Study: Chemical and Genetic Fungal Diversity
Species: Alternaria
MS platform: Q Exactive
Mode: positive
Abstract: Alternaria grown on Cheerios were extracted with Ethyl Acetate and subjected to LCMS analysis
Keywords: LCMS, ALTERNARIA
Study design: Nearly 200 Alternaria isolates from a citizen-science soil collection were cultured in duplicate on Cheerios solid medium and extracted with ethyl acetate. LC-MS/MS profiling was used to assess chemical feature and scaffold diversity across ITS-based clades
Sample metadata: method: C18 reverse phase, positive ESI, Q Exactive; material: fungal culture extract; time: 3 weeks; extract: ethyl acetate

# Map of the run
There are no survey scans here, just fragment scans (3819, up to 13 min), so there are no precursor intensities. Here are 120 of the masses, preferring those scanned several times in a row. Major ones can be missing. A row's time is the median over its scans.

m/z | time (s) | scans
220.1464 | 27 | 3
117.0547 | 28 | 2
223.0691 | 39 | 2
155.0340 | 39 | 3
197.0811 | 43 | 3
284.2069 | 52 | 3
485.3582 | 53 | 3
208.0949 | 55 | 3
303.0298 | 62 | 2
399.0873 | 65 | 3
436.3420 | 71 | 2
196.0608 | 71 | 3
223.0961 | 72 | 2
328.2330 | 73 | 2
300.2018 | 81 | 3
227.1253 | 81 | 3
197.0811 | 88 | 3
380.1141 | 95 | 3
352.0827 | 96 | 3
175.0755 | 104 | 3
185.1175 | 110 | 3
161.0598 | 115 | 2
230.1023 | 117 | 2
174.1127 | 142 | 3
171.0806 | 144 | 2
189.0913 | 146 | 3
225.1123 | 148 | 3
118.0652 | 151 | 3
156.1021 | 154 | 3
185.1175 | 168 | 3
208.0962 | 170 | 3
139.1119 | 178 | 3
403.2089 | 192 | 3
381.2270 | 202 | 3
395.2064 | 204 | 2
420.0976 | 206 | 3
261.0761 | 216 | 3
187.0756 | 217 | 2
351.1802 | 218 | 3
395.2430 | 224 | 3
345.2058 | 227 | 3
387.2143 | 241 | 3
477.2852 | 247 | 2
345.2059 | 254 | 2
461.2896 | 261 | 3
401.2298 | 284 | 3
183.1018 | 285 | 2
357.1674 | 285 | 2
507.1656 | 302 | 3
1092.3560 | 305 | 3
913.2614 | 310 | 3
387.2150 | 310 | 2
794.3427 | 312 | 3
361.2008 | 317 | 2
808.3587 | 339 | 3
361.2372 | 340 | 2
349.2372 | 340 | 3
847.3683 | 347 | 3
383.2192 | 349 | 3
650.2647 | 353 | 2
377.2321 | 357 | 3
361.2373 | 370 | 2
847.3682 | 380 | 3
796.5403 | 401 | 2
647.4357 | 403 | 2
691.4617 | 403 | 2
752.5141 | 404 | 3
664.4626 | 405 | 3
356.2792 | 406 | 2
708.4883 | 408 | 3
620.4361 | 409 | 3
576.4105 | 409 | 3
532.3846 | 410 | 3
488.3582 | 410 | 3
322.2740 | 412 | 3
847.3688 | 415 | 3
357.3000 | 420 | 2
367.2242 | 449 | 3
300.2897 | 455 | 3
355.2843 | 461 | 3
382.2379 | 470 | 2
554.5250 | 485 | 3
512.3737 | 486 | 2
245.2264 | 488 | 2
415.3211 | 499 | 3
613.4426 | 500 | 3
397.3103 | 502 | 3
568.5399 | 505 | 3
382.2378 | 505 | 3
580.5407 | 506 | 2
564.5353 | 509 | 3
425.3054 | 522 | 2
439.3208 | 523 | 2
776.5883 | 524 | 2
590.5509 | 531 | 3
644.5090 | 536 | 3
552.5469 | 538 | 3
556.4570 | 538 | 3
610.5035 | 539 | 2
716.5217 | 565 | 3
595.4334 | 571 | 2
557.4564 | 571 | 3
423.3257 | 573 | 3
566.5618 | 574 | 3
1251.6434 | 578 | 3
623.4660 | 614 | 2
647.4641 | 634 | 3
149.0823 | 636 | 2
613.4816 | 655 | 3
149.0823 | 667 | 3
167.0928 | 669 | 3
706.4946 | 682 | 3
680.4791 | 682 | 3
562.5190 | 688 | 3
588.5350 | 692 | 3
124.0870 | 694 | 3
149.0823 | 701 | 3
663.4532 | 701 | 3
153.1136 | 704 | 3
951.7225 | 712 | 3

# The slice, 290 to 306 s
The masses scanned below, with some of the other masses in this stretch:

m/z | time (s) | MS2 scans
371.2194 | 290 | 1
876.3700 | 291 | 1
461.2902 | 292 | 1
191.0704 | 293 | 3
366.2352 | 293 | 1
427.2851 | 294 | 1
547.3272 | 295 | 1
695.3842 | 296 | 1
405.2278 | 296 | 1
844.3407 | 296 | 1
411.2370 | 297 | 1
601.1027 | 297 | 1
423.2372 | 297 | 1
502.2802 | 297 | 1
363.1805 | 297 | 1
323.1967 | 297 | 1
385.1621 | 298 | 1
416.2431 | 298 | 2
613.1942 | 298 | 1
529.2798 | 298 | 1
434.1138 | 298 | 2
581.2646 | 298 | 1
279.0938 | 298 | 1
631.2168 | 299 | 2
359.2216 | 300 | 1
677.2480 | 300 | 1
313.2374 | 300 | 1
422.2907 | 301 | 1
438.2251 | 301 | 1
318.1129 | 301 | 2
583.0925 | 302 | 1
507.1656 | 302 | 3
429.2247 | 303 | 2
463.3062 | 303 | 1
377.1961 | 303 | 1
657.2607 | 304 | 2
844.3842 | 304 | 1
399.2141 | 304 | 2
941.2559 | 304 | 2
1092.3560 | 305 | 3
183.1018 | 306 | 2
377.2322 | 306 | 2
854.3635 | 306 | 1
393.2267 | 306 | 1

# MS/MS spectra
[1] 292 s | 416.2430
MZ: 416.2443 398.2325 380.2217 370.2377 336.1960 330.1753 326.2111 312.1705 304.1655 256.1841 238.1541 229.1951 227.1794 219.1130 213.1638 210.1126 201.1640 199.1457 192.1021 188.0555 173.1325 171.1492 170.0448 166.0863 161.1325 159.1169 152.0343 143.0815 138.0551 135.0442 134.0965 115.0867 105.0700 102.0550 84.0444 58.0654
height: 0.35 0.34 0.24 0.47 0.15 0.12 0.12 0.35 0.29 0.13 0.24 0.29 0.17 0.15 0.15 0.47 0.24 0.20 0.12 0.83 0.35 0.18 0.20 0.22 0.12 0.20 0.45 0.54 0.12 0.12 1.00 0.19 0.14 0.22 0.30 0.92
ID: Likely formula C24H33NO5 ([M+H]+, ion C24H34NO5+). Confidence 0.91.
Peaks: 58.0654 C3H8N+ | 84.0444 C4H6NO+ | 102.0550 C4H8NO2+ | 105.0700 C8H9+ | 134.0965 C9H12N+ | 135.0442 C8H7O2+ | 138.0551 C7H8NO2+ | 152.0343 C7H6NO3+ | 159.1169 C12H15+ | 161.1325 C12H17+ | 166.0863 C9H12NO2+ | 170.0448 C7H8NO4+ | 173.1325 C13H17+ | 188.0555 C7H10NO5+ | 192.1021 C11H14NO2+ | 201.1640 C15H21+ | 210.1126 C11H16NO3+ | 213.1638 C16H21+ | 227.1794 C17H23+ | 229.1951 C17H25+ | 326.2111 C21H28NO2+ (C3H6O3 lost) | 336.1960 C22H26NO2+ | 370.2377 C23H32NO3+ (CH2O2 lost) | 380.2217 C24H30NO3+ (2 H2O lost) | 398.2325 C24H32NO4+ (H2O lost) | 416.2443 C24H34NO5+ precursor

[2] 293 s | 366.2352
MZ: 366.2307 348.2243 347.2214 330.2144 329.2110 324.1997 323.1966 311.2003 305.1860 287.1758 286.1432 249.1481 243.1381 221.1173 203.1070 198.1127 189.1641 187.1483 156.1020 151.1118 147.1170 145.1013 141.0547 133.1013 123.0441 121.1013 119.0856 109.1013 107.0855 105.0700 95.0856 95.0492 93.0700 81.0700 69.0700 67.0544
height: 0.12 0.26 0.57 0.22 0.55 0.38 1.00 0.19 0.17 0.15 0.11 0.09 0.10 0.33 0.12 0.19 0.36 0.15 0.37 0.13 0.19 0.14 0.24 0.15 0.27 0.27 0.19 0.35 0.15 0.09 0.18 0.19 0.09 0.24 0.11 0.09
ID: Likely formula C21H32O5 ([M+H]+, ion C21H33O5+). What was isolated is the M+1 isotope of that ion. Confidence 0.83.

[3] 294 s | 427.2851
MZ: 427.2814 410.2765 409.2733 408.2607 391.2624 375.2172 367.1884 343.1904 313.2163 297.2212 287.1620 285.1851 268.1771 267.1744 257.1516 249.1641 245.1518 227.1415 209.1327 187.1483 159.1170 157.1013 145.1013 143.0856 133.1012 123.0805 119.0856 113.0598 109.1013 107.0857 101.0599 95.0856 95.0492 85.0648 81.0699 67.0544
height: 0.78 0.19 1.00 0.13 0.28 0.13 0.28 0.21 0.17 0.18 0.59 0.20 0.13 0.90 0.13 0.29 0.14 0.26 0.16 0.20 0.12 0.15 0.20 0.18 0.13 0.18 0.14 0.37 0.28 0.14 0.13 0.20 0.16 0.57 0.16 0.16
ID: Composition C27H39O4+; not identified further. Confidence 0.99. Class: Steroids and steroid derivatives.
Peaks: 67.0544 C5H7+ | 81.0699 C6H9+ | 85.0648 C5H9O+ | 95.0492 C6H7O+ | 95.0856 C7H11+ | 101.0599 C5H9O2+ | 107.0857 C8H11+ | 109.1013 C8H13+ | 113.0598 C6H9O2+ | 119.0856 C9H11+ | 123.0805 C8H11O+ | 133.1012 C10H13+ | 143.0856 C11H11+ | 145.1013 C11H13+ | 157.1013 C12H13+ | 159.1170 C12H15+ | 187.1483 C14H19+ | 209.1327 C16H17+ | 249.1641 C19H21+ | 267.1744 C19H23O+ | 285.1851 C19H25O2+ | 297.2212 C21H29O+ | 313.2163 C21H29O2+ | 343.1904 C21H27O4+ (C6H12 lost) | 391.2624 C27H35O2+ (2 H2O lost) | 409.2733 C27H37O3+ (H2O lost) | 427.2814 C27H39O4+ precursor

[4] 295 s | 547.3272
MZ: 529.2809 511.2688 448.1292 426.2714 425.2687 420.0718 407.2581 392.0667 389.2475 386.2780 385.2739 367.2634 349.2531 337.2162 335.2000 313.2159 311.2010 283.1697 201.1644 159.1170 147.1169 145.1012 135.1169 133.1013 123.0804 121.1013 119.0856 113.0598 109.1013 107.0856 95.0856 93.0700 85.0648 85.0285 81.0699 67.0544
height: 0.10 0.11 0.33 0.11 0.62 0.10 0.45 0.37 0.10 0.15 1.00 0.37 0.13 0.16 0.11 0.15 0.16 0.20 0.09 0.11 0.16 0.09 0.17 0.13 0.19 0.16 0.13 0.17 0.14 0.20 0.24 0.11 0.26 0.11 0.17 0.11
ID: Likely formula C31H46O8 ([M+H]+, ion C31H47O8+). This scan alone may not settle the call. Confidence 0.79.
Peaks: 67.0544 C5H7+ | 81.0699 C6H9+ | 85.0285 C4H5O2+ | 85.0648 C5H9O+ | 93.0700 C7H9+ | 95.0856 C7H11+ | 107.0856 C8H11+ | 109.1013 C8H13+ | 113.0598 C6H9O2+ | 119.0856 C9H11+ | 123.0804 C8H11O+ | 133.1013 C10H13+ | 135.1169 C10H15+ | 145.1012 C11H13+ | 147.1169 C11H15+ | 159.1170 C12H15+ | 201.1644 C15H21+ | 283.1697 C19H23O2+ | 311.2010 C21H27O2+ | 313.2159 C21H29O2+ | 337.2162 C23H29O2+ | 349.2531 C25H33O+ | 367.2634 C25H35O2+ | 385.2739 C25H37O3+ | 425.2687 C27H37O4+

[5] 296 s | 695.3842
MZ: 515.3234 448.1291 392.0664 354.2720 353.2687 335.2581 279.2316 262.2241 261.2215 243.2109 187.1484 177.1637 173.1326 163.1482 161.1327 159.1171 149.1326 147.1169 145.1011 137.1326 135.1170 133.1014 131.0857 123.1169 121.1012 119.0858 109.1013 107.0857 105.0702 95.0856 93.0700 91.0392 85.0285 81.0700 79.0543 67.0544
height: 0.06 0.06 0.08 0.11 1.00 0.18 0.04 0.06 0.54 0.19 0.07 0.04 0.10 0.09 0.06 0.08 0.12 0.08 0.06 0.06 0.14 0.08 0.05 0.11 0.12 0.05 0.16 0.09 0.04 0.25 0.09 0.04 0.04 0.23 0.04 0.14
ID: Ion formula probably C33H59O15+. Confidence 0.55.
Peaks: 67.0544 C5H7+ | 81.0700 C6H9+ | 93.0700 C7H9+ | 95.0856 C7H11+ | 107.0857 C8H11+ | 109.1013 C8H13+ | 119.0858 C9H11+ | 123.1169 C9H15+ | 131.0857 C10H11+ | 133.1014 C10H13+ | 135.1170 C10H15+ | 137.1326 C10H17+ | 145.1011 C11H13+ | 147.1169 C11H15+ | 149.1326 C11H17+ | 159.1171 C12H15+ | 161.1327 C12H17+ | 163.1482 C12H19+ | 173.1326 C13H17+ | 177.1637 C13H21+ | 187.1484 C14H19+ | 243.2109 C18H27+ | 261.2215 C18H29O+ | 335.2581 C21H35O3+ | 353.2687 C21H37O4+ | 515.3234 C27H47O9+

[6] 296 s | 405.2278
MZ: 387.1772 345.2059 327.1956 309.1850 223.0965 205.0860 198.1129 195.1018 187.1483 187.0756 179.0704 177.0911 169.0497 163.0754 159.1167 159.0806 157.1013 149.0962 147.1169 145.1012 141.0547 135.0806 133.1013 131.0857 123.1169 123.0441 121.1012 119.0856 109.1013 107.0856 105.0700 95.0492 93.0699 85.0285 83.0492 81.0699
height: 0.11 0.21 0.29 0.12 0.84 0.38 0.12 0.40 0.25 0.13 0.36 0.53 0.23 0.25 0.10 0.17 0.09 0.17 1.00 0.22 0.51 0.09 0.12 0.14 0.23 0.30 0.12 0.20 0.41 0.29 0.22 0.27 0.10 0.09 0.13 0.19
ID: Likely formula C23H32O6 ([M+H]+, ion C23H33O6+). Confidence 0.92.
Peaks: 81.0699 C6H9+ | 83.0492 C5H7O+ | 85.0285 C4H5O2+ | 93.0699 C7H9+ | 95.0492 C6H7O+ | 105.0700 C8H9+ | 107.0856 C8H11+ | 109.1013 C8H13+ | 119.0856 C9H11+ | 123.0441 C7H7O2+ | 123.1169 C9H15+ | 131.0857 C10H11+ | 133.1013 C10H13+ | 135.0806 C9H11O+ | 141.0547 C7H9O3+ | 145.1012 C11H13+ | 147.1169 C11H15+ | 149.0962 C10H13O+ | 157.1013 C12H13+ | 159.0806 C11H11O+ | 159.1167 C12H15+ | 163.0754 C10H11O2+ | 169.0497 C8H9O4+ | 177.0911 C11H13O2+ | 179.0704 C10H11O3+ | 187.0756 C12H11O2+ | 187.1483 C14H19+ | 195.1018 C11H15O3+ | 205.0860 C12H13O3+ | 223.0965 C12H15O4+ | 309.1850 C21H25O2+ | 327.1956 C21H27O3+ (C2H6O3 lost) | 345.2059 C21H29O4+ (C2H4O2 lost)

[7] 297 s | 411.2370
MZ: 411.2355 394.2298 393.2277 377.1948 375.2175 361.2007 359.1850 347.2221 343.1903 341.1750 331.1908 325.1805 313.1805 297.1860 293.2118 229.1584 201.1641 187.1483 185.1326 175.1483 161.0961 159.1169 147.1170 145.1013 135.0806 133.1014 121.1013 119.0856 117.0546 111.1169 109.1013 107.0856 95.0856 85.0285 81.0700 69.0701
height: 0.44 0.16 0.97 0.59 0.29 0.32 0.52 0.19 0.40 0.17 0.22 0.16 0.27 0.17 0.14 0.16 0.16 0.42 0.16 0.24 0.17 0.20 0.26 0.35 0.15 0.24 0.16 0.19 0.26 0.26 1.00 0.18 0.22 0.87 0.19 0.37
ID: Composition C22H35O7+; not identified further. Confidence 1.00.
Peaks: 69.0701 C5H9+ | 81.0700 C6H9+ | 85.0285 C4H5O2+ | 95.0856 C7H11+ | 107.0856 C8H11+ | 109.1013 C8H13+ | 111.1169 C8H15+ | 117.0546 C5H9O3+ | 119.0856 C9H11+ | 133.1014 C10H13+ | 135.0806 C9H11O+ | 145.1013 C11H13+ | 147.1170 C11H15+ | 159.1169 C12H15+ | 161.0961 C11H13O+ | 175.1483 C13H19+ | 185.1326 C14H17+ | 187.1483 C14H19+ | 201.1641 C15H21+ | 229.1584 C16H21O+ | 293.2118 C18H29O3+ | 297.1860 C20H25O2+ | 313.1805 C20H25O3+ | 325.1805 C21H25O3+ | 331.1908 C20H27O4+ | 341.1750 C21H25O4+ | 343.1903 C21H27O4+ | 347.2221 C21H31O4+ (CH2O2 + H2O lost) | 359.1850 C21H27O5+ | 361.2007 C21H29O5+ | 375.2175 C22H31O5+ (2 H2O lost) | 377.1948 C21H29O6+ | 393.2277 C22H33O6+ (H2O lost) | 411.2355 C22H35O7+ precursor

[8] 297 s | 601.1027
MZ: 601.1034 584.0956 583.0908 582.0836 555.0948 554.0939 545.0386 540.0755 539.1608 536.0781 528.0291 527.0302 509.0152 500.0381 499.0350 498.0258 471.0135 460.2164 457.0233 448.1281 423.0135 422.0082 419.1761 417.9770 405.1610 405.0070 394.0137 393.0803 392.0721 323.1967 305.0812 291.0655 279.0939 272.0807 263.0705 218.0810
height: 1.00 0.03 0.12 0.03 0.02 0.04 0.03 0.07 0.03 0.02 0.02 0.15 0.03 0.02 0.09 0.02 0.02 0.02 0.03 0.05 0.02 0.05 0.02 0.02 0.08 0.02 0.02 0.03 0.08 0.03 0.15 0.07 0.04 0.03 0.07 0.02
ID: Formula candidates: C29H21N4O9S+, score 0.33; C30H27Cl2O9+, score 0.09. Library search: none.

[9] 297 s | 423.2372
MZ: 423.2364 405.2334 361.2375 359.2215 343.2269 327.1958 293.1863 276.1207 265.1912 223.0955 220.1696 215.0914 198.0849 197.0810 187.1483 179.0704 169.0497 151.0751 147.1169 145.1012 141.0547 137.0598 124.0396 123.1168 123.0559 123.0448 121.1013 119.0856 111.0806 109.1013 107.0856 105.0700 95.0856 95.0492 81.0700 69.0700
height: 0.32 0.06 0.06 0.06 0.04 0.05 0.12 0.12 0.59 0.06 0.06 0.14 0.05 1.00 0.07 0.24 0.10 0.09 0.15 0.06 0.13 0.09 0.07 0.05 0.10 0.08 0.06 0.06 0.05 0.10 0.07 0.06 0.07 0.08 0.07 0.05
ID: Ion formula probably C23H35O7+. This ion alone may not settle the call. Confidence 0.67.
Peaks: 69.0700 C5H9+ | 81.0700 C6H9+ | 95.0492 C6H7O+ | 95.0856 C7H11+ | 105.0700 C8H9+ | 107.0856 C8H11+ | 109.1013 C8H13+ | 111.0806 C7H11O+ | 119.0856 C9H11+ | 123.0448 C7H7O2+ | 123.1168 C9H15+ | 137.0598 C8H9O2+ | 141.0547 C7H9O3+ | 145.1012 C11H13+ | 147.1169 C11H15+ | 151.0751 C9H11O2+ | 169.0497 C8H9O4+ | 179.0704 C10H11O3+ | 187.1483 C14H19+ | 197.0810 C10H13O4+ | 215.0914 C10H15O5+ | 327.1958 C21H27O3+ | 343.2269 C22H31O3+ (CH4O4 lost) | 359.2215 C22H31O4+ (CH2O2 + H2O lost) | 361.2375 C22H33O4+ (CH2O3 lost) | 423.2364 C23H35O7+ precursor

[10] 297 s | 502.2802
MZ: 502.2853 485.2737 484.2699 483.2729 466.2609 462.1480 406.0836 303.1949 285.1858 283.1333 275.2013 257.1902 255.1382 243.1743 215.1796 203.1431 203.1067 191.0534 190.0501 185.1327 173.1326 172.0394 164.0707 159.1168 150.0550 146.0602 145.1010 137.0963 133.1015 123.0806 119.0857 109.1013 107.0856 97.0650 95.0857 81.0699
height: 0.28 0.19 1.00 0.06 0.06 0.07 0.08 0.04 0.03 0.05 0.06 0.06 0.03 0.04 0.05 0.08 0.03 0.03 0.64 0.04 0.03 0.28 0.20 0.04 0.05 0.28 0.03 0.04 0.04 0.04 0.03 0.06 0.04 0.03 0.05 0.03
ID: Composition C28H40NO7+; not identified further. Confidence 0.97.
Peaks: 95.0857 C7H11+ | 109.1013 C8H13+ | 133.1015 C10H13+ | 137.0963 C9H13O+ | 146.0602 C9H8NO+ | 150.0550 C8H8NO2+ | 164.0707 C9H10NO2+ | 172.0394 C10H6NO2+ | 190.0501 C10H8NO3+ | 203.1431 C14H19O+ | 215.1796 C16H23+ | 243.1743 C17H23O+ | 257.1902 C18H25O+ | 275.2013 C18H27O2+ | 283.1333 C18H19O3+ | 484.2699 C28H38NO6+ (H2O lost) | 502.2853 C28H40NO7+ precursor

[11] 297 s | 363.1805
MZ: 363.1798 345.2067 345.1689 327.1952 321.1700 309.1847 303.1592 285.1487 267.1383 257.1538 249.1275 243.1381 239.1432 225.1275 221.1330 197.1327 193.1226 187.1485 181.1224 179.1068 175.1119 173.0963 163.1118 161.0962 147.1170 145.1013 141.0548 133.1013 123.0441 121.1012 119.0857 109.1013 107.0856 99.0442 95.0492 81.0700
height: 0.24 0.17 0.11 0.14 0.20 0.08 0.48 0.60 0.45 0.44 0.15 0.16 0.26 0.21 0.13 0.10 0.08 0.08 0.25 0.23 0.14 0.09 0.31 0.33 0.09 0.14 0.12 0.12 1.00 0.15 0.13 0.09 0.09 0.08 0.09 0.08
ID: Likely formula C20H26O6 ([M+H]+, ion C20H27O6+). Confidence 0.95.
Peaks: 81.0700 C6H9+ | 95.0492 C6H7O+ | 99.0442 C5H7O2+ | 107.0856 C8H11+ | 109.1013 C8H13+ | 119.0857 C9H11+ | 123.0441 C7H7O2+ | 133.1013 C10H13+ | 141.0548 C7H9O3+ | 145.1013 C11H13+ | 147.1170 C11H15+ | 161.0962 C11H13O+ | 163.1118 C11H15O+ | 173.0963 C12H13O+ | 175.1119 C12H15O+ | 179.1068 C11H15O2+ | 181.1224 C11H17O2+ | 187.1485 C14H19+ | 193.1226 C12H17O2+ | 197.1327 C15H17+ | 221.1330 C17H17+ | 225.1275 C16H17O+ | 239.1432 C17H19O+ | 243.1381 C16H19O2+ | 249.1275 C18H17O+ | 257.1538 C17H21O2+ | 267.1383 C18H19O2+ | 285.1487 C18H21O3+ (C2H6O3 lost) | 303.1592 C18H23O4+ (C2H4O2 lost) | 321.1700 C18H25O5+ (C2H2O lost) | 345.1689 C20H25O5+ (H2O lost) | 363.1798 C20H27O6+ precursor

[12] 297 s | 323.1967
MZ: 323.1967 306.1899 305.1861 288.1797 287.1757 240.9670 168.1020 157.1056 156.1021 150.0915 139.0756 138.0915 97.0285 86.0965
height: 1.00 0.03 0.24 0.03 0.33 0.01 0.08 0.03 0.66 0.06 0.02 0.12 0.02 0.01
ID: Ion formula probably C17H27N2O4+. Confidence 0.82.
Peaks: 138.0915 C8H12NO+ | 150.0915 C9H12NO+ | 156.1021 C8H14NO2+ | 168.1020 C9H14NO2+ | 287.1757 C17H23N2O2+ (2 H2O lost) | 305.1861 C17H25N2O3+ (H2O lost) | 323.1967 C17H27N2O4+ precursor

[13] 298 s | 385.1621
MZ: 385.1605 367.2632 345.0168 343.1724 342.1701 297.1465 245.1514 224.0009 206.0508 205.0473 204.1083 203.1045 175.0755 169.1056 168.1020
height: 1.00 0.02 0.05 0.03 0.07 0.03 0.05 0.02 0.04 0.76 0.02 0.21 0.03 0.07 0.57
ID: Comes out with scan 11, and the two masses fit one molecule, C20H26O6, as [M+H]+ there and [M+Na]+ here. The ion is then C20H26NaO6+.
Peaks: 175.0755 C11H11O2+ | 203.1045 C11H16NaO2+ | 205.0473 C9H10NaO4+ | 245.1514 C14H22NaO2+ | 385.1605 C20H26NaO6+ precursor

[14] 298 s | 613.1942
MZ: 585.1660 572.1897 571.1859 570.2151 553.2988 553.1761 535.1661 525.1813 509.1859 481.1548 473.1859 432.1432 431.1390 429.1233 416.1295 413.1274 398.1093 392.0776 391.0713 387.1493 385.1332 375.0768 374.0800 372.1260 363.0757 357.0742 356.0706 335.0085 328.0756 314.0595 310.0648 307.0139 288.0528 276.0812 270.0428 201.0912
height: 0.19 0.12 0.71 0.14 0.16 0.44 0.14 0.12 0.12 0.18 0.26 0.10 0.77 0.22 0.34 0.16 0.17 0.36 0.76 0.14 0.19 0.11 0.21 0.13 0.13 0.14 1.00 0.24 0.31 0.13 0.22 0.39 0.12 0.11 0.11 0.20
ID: Formula candidates: C35H30N2NaO7+, score 0.12. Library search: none.

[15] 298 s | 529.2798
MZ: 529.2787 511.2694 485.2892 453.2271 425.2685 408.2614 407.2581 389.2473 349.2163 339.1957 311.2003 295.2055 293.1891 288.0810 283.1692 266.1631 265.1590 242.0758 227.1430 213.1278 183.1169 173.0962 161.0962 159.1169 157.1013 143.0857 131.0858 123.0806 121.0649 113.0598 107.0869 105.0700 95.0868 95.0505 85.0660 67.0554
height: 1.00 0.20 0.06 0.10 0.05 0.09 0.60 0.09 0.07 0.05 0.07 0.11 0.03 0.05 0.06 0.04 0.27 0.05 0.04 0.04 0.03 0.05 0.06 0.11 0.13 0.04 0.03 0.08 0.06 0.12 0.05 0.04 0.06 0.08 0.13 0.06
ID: Composition C30H41O8+; not identified further. Confidence 0.97.
Peaks: 105.0700 C8H9+ | 113.0598 C6H9O2+ | 121.0649 C8H9O+ | 123.0806 C8H11O+ | 131.0858 C10H11+ | 143.0857 C11H11+ | 157.1013 C12H13+ | 159.1169 C12H15+ | 161.0962 C11H13O+ | 173.0962 C12H13O+ | 183.1169 C14H15+ | 213.1278 C15H17O+ | 227.1430 C16H19O+ | 265.1590 C19H21O+ | 283.1692 C19H23O2+ | 293.1891 C21H25O+ | 295.2055 C21H27O+ | 311.2003 C21H27O2+ | 339.1957 C22H27O3+ | 349.2163 C24H29O2+ | 389.2473 C27H33O2+ | 407.2581 C27H35O3+ | 425.2685 C27H37O4+ | 453.2271 C27H33O6+ (C3H8O2 lost) | 485.2892 C29H41O6+ (CO2 lost) | 511.2694 C30H39O7+ (H2O lost) | 529.2787 C30H41O8+ precursor

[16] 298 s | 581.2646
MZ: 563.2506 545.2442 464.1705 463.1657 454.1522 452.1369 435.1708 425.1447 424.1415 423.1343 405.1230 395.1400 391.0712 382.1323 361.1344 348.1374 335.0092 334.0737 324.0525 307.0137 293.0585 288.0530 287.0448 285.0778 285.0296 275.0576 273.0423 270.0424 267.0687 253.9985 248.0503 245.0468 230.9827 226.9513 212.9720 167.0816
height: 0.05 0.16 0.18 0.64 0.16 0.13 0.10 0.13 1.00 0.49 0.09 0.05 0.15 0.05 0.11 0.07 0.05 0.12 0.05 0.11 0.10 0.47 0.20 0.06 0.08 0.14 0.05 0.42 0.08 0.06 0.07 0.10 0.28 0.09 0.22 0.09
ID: Mass differences fit 2 H2O to 545.2442. Fragments with one fitting formula: 167.0816 C8H11N2O2+. No formula scored well. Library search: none.

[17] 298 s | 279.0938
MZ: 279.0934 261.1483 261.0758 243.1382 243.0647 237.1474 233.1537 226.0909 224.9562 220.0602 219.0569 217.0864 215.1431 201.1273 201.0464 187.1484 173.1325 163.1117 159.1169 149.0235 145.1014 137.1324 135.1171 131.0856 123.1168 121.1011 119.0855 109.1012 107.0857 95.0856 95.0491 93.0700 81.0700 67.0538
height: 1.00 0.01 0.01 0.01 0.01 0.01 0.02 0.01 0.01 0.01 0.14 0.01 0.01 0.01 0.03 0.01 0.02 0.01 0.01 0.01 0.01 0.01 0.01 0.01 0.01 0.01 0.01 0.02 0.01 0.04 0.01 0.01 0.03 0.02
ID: Ion formula probably C18H16OP+. This scan alone may not settle the call.

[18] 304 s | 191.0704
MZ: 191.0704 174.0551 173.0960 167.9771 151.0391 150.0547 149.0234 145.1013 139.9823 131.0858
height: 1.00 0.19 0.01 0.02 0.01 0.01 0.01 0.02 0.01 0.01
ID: Ion formula probably C11H11O3+. This scan alone may not settle the call.

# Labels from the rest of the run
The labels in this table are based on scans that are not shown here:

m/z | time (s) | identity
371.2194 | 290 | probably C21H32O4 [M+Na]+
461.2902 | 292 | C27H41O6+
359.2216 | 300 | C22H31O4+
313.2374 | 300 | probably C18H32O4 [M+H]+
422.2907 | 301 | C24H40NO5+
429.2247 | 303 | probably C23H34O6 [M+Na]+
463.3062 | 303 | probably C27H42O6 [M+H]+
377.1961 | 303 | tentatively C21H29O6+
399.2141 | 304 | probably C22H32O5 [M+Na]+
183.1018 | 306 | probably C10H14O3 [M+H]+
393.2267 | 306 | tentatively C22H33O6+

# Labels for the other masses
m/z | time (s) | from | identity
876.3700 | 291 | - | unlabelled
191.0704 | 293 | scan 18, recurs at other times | tentatively C11H11O3+ (perhaps background, or a peak's tail)
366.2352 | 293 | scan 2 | perhaps an isotope peak of C21H33O5+
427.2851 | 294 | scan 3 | C27H39O4+
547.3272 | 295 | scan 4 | probably C31H46O8 [M+H]+
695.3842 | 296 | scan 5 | tentatively C33H59O15+
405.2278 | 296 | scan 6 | probably C23H32O6 [M+H]+
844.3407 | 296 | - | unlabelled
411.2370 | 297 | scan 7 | C22H35O7+
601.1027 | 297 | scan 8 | unlabelled
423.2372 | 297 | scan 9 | tentatively C23H35O7+
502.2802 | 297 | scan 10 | C28H40NO7+
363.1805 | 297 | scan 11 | probably C20H26O6 [M+H]+
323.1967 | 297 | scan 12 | tentatively C17H27N2O4+
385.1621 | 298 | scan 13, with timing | probably [M+Na]+ of the molecule that gives 363.1805 (C20H26O6)
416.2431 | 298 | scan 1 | probably C24H33NO5 [M+H]+
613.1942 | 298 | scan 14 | unlabelled
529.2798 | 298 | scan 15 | C30H41O8+
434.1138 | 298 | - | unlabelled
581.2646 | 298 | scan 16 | unlabelled
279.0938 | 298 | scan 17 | tentatively C18H16OP+
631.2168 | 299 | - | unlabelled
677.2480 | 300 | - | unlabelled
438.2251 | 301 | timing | probably [M+Na]+ of the molecule that gives 416.2431 (C24H33NO5)
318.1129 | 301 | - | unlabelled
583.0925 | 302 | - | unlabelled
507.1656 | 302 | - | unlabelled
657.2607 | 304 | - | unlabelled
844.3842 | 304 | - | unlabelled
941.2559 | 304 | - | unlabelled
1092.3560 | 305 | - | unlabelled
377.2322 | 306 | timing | probably [M+H]+ of the molecule that gives 399.2141 (C22H32O5)
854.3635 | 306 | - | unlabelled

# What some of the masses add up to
- At 297 s, 2 masses probably come from one molecule, C20H26O6: 363.1805 [M+H]+ and 385.1621 [M+Na]+.
- At 298 s, 2 masses probably come from one molecule, C24H33NO5: 416.2431 [M+H]+ and 438.2251 [M+Na]+.
- At 304 s, 2 masses probably come from one molecule, C22H32O5: 399.2141 [M+Na]+ and 377.2322 [M+H]+.